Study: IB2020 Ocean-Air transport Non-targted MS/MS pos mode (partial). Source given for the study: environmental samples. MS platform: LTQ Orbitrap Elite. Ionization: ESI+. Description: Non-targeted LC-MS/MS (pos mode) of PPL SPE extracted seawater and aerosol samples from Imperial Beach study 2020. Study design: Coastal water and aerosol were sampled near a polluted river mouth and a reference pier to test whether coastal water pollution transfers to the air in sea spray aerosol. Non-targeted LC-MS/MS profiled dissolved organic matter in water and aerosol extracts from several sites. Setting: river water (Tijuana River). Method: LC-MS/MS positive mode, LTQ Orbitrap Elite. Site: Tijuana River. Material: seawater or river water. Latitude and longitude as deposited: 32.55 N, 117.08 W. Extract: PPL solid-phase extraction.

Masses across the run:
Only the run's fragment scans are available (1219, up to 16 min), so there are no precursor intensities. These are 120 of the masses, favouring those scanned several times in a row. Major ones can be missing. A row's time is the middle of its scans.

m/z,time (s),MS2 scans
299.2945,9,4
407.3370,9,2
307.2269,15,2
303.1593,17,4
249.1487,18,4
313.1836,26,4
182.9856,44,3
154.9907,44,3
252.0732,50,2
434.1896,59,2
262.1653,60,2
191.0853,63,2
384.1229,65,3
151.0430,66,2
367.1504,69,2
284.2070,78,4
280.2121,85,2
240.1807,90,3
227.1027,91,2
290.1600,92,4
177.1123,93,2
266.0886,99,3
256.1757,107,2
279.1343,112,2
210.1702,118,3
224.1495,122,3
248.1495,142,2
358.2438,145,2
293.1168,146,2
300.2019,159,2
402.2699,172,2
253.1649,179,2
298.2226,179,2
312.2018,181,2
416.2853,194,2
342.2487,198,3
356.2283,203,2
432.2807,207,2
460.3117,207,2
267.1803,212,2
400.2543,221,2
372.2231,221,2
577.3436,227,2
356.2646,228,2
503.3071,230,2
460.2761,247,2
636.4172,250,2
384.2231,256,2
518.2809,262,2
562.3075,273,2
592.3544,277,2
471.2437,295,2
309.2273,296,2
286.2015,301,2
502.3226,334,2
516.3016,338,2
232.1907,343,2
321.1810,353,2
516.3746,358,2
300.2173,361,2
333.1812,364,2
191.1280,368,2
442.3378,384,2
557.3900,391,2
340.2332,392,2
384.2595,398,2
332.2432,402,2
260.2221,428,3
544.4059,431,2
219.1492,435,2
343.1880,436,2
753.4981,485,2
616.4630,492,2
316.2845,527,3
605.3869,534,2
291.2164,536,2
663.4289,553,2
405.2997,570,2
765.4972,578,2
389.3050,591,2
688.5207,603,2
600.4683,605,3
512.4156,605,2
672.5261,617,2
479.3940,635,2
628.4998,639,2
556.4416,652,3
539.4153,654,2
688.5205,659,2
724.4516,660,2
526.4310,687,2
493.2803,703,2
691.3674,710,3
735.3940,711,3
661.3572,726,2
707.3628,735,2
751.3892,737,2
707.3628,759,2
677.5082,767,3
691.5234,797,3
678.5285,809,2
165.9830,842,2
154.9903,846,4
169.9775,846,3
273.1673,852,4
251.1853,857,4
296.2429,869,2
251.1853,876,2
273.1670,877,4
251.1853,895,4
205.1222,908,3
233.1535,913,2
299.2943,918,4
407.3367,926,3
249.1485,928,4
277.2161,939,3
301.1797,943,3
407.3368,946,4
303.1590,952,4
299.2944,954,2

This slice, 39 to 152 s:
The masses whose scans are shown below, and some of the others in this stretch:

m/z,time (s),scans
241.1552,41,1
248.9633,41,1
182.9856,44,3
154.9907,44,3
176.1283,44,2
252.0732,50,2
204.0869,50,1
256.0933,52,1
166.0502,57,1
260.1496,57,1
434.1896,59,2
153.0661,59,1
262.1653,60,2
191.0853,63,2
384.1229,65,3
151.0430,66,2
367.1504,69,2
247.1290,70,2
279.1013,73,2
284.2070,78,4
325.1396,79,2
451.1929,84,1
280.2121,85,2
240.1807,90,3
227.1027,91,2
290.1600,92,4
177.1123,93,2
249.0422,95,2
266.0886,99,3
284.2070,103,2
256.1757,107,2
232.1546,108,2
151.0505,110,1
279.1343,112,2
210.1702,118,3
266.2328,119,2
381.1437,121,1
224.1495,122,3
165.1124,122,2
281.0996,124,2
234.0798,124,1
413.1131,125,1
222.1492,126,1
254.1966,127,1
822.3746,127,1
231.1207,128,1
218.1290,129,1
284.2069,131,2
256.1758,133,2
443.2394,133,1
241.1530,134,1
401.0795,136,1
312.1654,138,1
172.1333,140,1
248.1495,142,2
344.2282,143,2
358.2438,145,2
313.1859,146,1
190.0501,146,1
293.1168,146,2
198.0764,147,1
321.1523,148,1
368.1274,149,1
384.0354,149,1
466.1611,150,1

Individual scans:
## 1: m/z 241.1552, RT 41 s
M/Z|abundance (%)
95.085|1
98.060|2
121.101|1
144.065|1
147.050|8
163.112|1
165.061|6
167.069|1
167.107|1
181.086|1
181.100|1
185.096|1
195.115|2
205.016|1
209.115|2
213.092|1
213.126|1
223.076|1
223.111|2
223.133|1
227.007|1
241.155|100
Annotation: Composition C12H21N2O3+; not identified further. A better scan would help confirm this.

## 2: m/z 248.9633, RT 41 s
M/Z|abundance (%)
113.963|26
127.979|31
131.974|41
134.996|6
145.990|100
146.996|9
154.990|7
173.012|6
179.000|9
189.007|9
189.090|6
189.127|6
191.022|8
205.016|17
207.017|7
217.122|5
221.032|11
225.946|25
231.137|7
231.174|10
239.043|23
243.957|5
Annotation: Probably not a sample metabolite as such: iron adduct ion, FeC5H9N2O4S+. Estimated probability 0.75.

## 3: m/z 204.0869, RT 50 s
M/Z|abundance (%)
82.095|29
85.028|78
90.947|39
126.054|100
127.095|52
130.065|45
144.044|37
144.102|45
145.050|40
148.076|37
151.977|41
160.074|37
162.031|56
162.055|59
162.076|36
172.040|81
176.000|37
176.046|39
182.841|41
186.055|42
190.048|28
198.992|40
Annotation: Best ion formula, uncertain: C8H14NO5+.

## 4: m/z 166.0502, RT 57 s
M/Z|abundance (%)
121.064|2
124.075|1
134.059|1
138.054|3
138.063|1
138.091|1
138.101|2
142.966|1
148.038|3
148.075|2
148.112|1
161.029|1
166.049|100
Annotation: Best ion formula, uncertain: C8H8NO3+.

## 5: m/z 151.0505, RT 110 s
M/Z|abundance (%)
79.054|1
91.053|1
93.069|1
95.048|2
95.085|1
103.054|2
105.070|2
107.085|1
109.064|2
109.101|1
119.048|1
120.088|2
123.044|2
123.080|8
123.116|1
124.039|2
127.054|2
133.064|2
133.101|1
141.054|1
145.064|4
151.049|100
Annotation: Precursor loses HCN to 124.039. By mass alone: 127.054 C10H7+, 124.039 C6H6NO2+, 123.044 C7H7O2+, 103.054 C8H7+, 95.048 C6H7O+, 79.054 C6H7+. No formula scored well. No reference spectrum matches.

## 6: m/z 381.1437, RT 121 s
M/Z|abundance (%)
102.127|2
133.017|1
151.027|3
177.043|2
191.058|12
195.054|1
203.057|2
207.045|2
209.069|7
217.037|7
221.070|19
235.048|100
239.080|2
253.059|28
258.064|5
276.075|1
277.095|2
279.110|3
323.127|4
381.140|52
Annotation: Reads as metal adduct ion. Estimated probability 0.67.

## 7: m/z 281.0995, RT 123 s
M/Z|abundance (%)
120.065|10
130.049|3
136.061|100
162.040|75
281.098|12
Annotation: Tentatively 3-hydroxy-2-(7H-purin-6-ylcarbamoylamino)butanoic acid, CC(O)C(NC(=O)Nc1ncnc2nc[nH]c12)C(=O)O (C10H12N6O4, [M+H]+). Estimated probability 0.66.
Assigned peaks:
120.065 C4H10NO3+ (C6H3N5O lost)
136.061 C5H6N5+ (C5H7NO4 lost)
162.040 C6H4N5O+ (C4H9NO3 lost)
281.098 C10H13N6O4+ precursor
Candidates for C10H12N6O4 [M+H]+, with the chance of each:
3-hydroxy-2-(7H-purin-6-ylcarbamoylamino)butanoic acid, CC(O)C(NC(=O)Nc1ncnc2nc[nH]c12)C(=O)O (0.66)
something else (0.34)

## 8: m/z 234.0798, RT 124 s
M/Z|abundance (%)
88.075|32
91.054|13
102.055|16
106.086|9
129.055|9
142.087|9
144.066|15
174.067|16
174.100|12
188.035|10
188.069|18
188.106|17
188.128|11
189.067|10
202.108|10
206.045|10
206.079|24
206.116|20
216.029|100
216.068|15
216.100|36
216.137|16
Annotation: Best ion formula, uncertain: C9H16NO4S+. A better scan would help confirm this.

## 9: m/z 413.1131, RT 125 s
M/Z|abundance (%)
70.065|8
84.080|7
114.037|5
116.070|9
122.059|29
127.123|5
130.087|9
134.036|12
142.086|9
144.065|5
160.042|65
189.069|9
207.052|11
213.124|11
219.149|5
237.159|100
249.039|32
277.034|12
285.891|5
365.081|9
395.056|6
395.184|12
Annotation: Candidate ion formulas, none certain: C16H21N4O7S+, score 0.51. The first would be C16H20N4O7S as [M+H]+. If C16H21N4O7S+: assigned product ions: 237.159 C13H21N2O2+, 219.149 C13H19N2O+, 160.042 C6H10NO2S+, 144.065 C6H10NO3+, 142.086 C7H12NO2+, 130.087 C6H12NO2+, 127.123 C7H15N2+, 122.059 C7H8NO+, 116.070 C5H10NO2+, 114.037 C5H8NS+, 84.080 C5H10N+, 70.065 C4H8N+. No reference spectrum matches.

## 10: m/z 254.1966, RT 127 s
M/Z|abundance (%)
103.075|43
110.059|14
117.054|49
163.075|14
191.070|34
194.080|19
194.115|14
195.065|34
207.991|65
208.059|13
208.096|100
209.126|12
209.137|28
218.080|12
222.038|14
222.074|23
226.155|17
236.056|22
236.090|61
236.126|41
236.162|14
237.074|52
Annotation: Precursor loses C2H7N to 209.137. No formula scored well. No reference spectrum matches.

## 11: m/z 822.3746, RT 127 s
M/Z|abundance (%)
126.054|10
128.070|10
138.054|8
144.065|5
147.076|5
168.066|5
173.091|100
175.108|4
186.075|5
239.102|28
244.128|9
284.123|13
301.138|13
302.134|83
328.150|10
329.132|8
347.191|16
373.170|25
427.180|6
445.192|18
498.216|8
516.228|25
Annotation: Best ion formula, uncertain: C33H56N7O17+. Estimated probability 0.69.
Assigned peaks:
126.054 C6H8NO2+
128.070 C6H10NO2+
138.054 C7H8NO2+
144.065 C6H10NO3+
147.076 C5H11N2O3+
168.066 C8H10NO3+
173.091 C7H13N2O3+
186.075 C8H12NO4+
239.102 C11H15N2O4+
244.128 C10H18N3O4+
328.150 C15H18N7O2+
329.132 C14H21N2O7+
347.191 C14H27N4O6+
445.192 C18H29N4O9+

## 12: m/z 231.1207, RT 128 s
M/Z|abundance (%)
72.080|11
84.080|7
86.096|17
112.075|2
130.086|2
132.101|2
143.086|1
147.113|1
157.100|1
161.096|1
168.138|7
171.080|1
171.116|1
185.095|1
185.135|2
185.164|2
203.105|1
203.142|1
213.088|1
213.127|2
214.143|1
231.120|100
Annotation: By mass alone: 171.116 C13H15+, 168.138 C10H18NO+, 157.100 C12H13+, 112.075 C6H10NO+, 86.096 C5H12N+, 84.080 C5H10N+, 72.080 C4H10N+. Possible markers: 86.096 (leucine or isoleucine immonium), 84.080 (lysine or pipecolate immonium). No formula scored well. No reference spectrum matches.

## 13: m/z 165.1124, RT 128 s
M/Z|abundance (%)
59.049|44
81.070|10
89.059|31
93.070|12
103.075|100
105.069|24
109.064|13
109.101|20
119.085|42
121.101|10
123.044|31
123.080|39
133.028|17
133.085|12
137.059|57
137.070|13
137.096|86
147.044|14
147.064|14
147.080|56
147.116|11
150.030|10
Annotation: Tentatively Triethylene glycol monomethyl ether, COCCOCCOCCO (C7H16O4, [M+H]+).

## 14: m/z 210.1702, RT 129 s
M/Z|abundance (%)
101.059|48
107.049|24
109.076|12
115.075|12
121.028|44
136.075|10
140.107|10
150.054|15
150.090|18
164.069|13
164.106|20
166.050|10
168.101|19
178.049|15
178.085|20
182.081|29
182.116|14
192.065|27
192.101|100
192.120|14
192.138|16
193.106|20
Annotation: By mass alone: 109.076 C6H9N2+. No formula scored well. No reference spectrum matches.

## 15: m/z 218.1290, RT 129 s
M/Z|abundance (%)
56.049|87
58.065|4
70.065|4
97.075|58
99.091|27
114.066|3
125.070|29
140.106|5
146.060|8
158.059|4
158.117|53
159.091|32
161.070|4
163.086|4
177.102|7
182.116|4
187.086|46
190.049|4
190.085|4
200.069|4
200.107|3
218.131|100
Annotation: Precursor loses CH5N to 187.086. By mass alone: 159.091 C10H11N2+, 140.106 C8H14NO+, 125.070 C6H9N2O+, 99.091 C5H11N2+, 97.075 C5H9N2+, 56.049 C3H6N+. Possible markers: 159.091 (tryptophan immonium). No formula scored well. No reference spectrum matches.

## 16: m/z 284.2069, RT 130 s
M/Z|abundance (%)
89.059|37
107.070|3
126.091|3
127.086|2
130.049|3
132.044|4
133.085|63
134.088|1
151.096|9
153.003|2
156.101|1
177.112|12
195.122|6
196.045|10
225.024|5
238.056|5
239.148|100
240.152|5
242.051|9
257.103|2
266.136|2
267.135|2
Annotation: Tentatively 3,6,9,12,15-Pentaoxaheptadecan-1-ol, CCOCCOCCOCCOCCOCCO (C12H26O6, [M+NH4]+). Estimated probability 0.53.
Assigned peaks:
89.059 C4H9O2+
151.096 C6H15O4+ (C6H15NO2 lost)
195.122 C8H19O5+ (C4H11NO lost)
239.148 C10H23O6+ (C2H7N lost)
Candidates for C12H26O6 [M+NH4]+, with the chance of each:
3,6,9,12,15-Pentaoxaheptadecan-1-ol, CCOCCOCCOCCOCCOCCO (0.53)
something else (0.47)

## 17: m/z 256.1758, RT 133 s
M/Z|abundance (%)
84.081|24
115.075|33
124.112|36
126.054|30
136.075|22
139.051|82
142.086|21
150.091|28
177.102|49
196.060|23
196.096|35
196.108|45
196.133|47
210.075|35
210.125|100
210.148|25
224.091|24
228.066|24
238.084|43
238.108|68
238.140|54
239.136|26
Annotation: No formula scored well. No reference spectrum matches.

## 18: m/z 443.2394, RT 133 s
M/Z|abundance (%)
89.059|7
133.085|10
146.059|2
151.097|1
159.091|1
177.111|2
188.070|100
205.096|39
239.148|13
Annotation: Candidate ion formulas, none certain: C21H35N2O8+, score 0.56. The first would be C21H34N2O8 as [M+H]+. If C21H35N2O8+: fragments: 239.148 C10H23O6+, 205.096 C11H13N2O2+, 188.070 C11H10NO2+, 89.059 C4H9O2+. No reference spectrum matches.

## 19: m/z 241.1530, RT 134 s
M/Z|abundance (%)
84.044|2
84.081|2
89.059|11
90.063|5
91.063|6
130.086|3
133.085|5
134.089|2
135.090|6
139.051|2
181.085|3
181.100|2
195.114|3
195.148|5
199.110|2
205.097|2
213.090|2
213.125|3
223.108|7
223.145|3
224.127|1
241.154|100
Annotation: By mass alone: 130.086 C6H12NO2+, 89.059 C4H9O2+, 84.081 C5H10N+, 84.044 C4H6NO+. Possible markers: 89.059 (polyethylene glycol unit), 84.081 (lysine or pipecolate immonium), 84.044 (glutamate or glutamine fragment). No formula scored well. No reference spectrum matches.

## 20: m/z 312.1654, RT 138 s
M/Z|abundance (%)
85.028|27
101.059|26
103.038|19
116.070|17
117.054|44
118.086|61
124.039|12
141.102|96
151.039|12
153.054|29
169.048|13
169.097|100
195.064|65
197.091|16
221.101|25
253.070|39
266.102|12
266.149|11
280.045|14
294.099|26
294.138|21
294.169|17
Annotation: Best ion formula, uncertain: C12H26NO8+. A better scan would help confirm this. Estimated probability 0.77.
Assigned peaks:
85.028 C4H5O2+
101.059 C5H9O2+
103.038 C4H7O3+
117.054 C5H9O3+ (C7H17NO5 lost)
151.039 C8H7O3+
153.054 C8H9O3+
169.048 C8H9O4+
195.064 C10H11O4+
221.101 C9H17O6+ (C3H9NO2 lost)

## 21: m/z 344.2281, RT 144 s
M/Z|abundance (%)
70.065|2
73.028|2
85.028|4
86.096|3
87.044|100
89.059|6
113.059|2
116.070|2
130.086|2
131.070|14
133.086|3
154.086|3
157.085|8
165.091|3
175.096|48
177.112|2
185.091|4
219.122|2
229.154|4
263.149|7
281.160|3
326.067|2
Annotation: [M+NH4]+ of C14H30O8, probably heptaethylene glycol, OCCOCCOCCOCCOCCOCCOCCO. Estimated probability 0.79.
Assigned peaks:
87.044 C4H7O2+
89.059 C4H9O2+ (piece *CCOCCO)
131.070 C6H11O3+
157.085 C8H13O3+
175.096 C8H15O4+
263.149 C12H23O6+
Candidates for C14H30O8 [M+NH4]+, with the chance of each:
heptaethylene glycol, OCCOCCOCCOCCOCCOCCOCCO (0.79)
something else (0.21)

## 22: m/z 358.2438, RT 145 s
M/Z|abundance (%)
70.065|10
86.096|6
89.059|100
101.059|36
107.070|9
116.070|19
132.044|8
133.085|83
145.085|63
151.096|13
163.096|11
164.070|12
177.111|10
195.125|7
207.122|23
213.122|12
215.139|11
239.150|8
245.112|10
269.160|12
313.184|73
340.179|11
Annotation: C15H36NO8+; most likely C15H32O8 as [M+NH4]+. No structure assigned. Estimated probability 0.81.
Assigned peaks:
89.059 C4H9O2+
101.059 C5H9O2+
107.070 C4H11O3+
145.085 C7H13O3+
151.096 C6H15O4+
163.096 C7H15O4+
164.070 C9H10NO2+
177.111 C8H17O4+
313.184 C13H29O8+ (C2H7N lost)

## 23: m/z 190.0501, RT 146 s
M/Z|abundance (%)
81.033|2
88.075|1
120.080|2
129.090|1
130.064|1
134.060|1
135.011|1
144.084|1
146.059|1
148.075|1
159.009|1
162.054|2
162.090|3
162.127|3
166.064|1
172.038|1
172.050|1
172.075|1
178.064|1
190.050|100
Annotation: Best ion formula, uncertain: C10H8NO3+.

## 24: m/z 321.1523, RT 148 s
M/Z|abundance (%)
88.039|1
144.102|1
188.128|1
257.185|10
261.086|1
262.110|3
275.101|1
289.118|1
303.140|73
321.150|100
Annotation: Best ion formula, uncertain: C17H22NO5+. The selected precursor is its M+1 isotope peak.

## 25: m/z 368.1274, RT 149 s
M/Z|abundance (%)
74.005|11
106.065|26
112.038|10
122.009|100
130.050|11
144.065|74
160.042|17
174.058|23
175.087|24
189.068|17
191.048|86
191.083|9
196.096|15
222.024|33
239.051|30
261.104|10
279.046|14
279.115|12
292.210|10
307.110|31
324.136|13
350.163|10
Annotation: [M+H]+ of C16H21N3O5S; a weak lead is CC1(C)SC(C(NC(=O)C(N)c2ccccc2)C(=O)O)NC1C(=O)O or something close to it. A better scan would help confirm this. Estimated probability 0.53.
Assigned peaks:
74.005 C2H4NS+
106.065 C7H8N+
112.038 C5H6NO2+
122.009 C2H4NO5+
130.050 C5H8NO3+
144.065 C6H10NO3+
160.042 C6H10NO2S+
174.058 C7H12NO2S+ (C9H10N2O3 lost)
196.096 C10H14NO3+ (C6H8N2O2S lost)
239.051 C15H11OS+
261.104 C14H17N2OS+ (C2H5NO4 lost)
279.115 C14H19N2O2S+ (C2H3NO3 lost)
307.110 C15H19N2O3S+ (CH3NO2 lost)
324.136 C15H22N3O3S+ (CO2 lost)

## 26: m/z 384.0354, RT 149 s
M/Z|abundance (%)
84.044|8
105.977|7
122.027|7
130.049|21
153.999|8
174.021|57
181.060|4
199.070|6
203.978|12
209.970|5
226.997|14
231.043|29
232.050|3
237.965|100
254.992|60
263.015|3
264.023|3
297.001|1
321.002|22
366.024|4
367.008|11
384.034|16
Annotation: Best ion formula, uncertain: C11H18N3O6S3+. Estimated probability 0.69.
Assigned peaks:
84.044 C4H6NO+
122.027 C3H8NO2S+
130.049 C5H8NO3+
153.999 C3H8NO2S2+
174.021 C6H8NO3S+
199.070 C8H11N2O4+ (C3H7NO2S3 lost)
203.978 C6H6NO3S2+ (C5H12N2O3S lost)
226.997 C5H11N2O2S3+ (C6H7NO4 lost)
231.043 C8H11N2O4S+ (C3H7NO2S2 lost)
237.965 C6H8NO3S3+ (C5H10N2O3 lost)
254.992 C6H11N2O3S3+ (C5H7NO3 lost)
321.002 C10H13N2O4S3+ (CH5NO2 lost)
366.024 C11H16N3O5S3+ (H2O lost)
367.008 C11H15N2O6S3+ (NH3 lost)
384.034 C11H18N3O6S3+ precursor
Candidates for C11H19N3O7S3 [M+H-H2O]+, with the chance of each:
NC(CCC(=O)NC(CSSSCC(N)C(=O)O)C(=O)O)C(=O)O (in silico) (0.09)
NC(CSSSCC(N)C(=O)NC(CCC(=O)O)C(=O)O)C(=O)O (in silico) (0.08)
something else (0.83)

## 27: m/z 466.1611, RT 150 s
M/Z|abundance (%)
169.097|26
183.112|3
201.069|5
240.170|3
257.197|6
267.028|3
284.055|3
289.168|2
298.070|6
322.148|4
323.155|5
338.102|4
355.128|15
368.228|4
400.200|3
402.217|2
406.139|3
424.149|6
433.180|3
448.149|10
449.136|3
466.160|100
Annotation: Precursor loses H2O to 448.149, C2H2O to 424.149, C2H4O2 to 406.139. By mass alone: 169.097 C8H13N2O2+. Candidate ion formulas, none certain: C19H29N3NaO7S+, score 0.41; C25H28N3O2S2+, score 0.25. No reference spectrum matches.

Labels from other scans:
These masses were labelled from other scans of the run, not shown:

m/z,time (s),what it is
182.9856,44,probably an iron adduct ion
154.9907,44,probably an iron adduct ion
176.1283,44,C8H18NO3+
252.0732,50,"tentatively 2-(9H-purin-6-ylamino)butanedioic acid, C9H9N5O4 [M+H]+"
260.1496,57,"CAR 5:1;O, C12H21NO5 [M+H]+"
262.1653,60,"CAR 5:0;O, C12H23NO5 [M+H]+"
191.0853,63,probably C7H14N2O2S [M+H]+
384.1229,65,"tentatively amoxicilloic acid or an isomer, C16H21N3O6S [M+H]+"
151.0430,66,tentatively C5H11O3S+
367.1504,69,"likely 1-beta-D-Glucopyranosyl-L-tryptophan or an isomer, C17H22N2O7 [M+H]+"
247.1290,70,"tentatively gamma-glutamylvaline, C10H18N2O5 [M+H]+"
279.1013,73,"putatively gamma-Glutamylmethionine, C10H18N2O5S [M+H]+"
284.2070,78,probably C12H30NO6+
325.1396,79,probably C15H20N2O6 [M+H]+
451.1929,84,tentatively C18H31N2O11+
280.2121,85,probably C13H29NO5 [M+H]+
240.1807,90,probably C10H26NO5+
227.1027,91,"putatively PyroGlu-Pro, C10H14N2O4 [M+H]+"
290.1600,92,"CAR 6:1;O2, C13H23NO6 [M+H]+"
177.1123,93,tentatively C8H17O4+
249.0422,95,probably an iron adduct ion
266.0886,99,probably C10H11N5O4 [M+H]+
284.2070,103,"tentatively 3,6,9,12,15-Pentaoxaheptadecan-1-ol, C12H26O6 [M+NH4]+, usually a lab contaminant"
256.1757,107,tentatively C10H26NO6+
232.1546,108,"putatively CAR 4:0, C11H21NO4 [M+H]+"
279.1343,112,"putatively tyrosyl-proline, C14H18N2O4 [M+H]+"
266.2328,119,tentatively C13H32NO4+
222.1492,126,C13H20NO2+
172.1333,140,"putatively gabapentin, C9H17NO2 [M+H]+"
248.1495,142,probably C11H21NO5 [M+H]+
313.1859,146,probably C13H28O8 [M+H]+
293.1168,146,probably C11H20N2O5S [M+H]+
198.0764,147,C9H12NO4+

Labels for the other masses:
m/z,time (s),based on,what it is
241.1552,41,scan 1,probably C12H21N2O3+
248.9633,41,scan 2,probably an iron adduct ion
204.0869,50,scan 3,tentatively C8H14NO5+
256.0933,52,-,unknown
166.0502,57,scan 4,tentatively C8H8NO3+
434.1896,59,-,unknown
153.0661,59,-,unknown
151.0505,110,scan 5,unknown
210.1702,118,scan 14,unknown
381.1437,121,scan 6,probably a metal adduct ion
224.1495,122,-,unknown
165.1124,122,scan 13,"tentatively Triethylene glycol monomethyl ether, C7H16O4 [M+H]+, usually a lab contaminant"
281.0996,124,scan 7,"tentatively 3-hydroxy-2-(7H-purin-6-ylcarbamoylamino)butanoic acid, C10H12N6O4 [M+H]+"
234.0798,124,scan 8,tentatively C9H16NO4S+
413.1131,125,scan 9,unknown
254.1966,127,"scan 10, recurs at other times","unknown (perhaps background, or a peak's tail)"
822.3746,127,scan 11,tentatively C33H56N7O17+
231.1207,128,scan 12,unknown
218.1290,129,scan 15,unknown
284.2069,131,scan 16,"tentatively 3,6,9,12,15-Pentaoxaheptadecan-1-ol, C12H26O6 [M+NH4]+, usually a lab contaminant"
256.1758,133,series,"likely an ethoxylated polymer, one of a series 44.026 Da apart in neutral mass"
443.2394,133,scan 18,unknown
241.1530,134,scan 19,unknown
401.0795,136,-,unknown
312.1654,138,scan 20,tentatively C12H26NO8+
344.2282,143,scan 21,"likely heptaethylene glycol, C14H30O8 [M+NH4]+, usually a lab contaminant"
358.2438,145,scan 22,probably C15H32O8 [M+NH4]+
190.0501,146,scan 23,tentatively C10H8NO3+
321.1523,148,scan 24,perhaps an isotope peak of C17H22NO5+
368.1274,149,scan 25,"tentatively CC1(C)SC(C(NC(=O)C(N)c2ccccc2)C(=O)O)NC1C(=O)O or an isomer, C16H21N3O5S [M+H]+"
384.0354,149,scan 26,tentatively C11H18N3O6S3+
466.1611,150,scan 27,unknown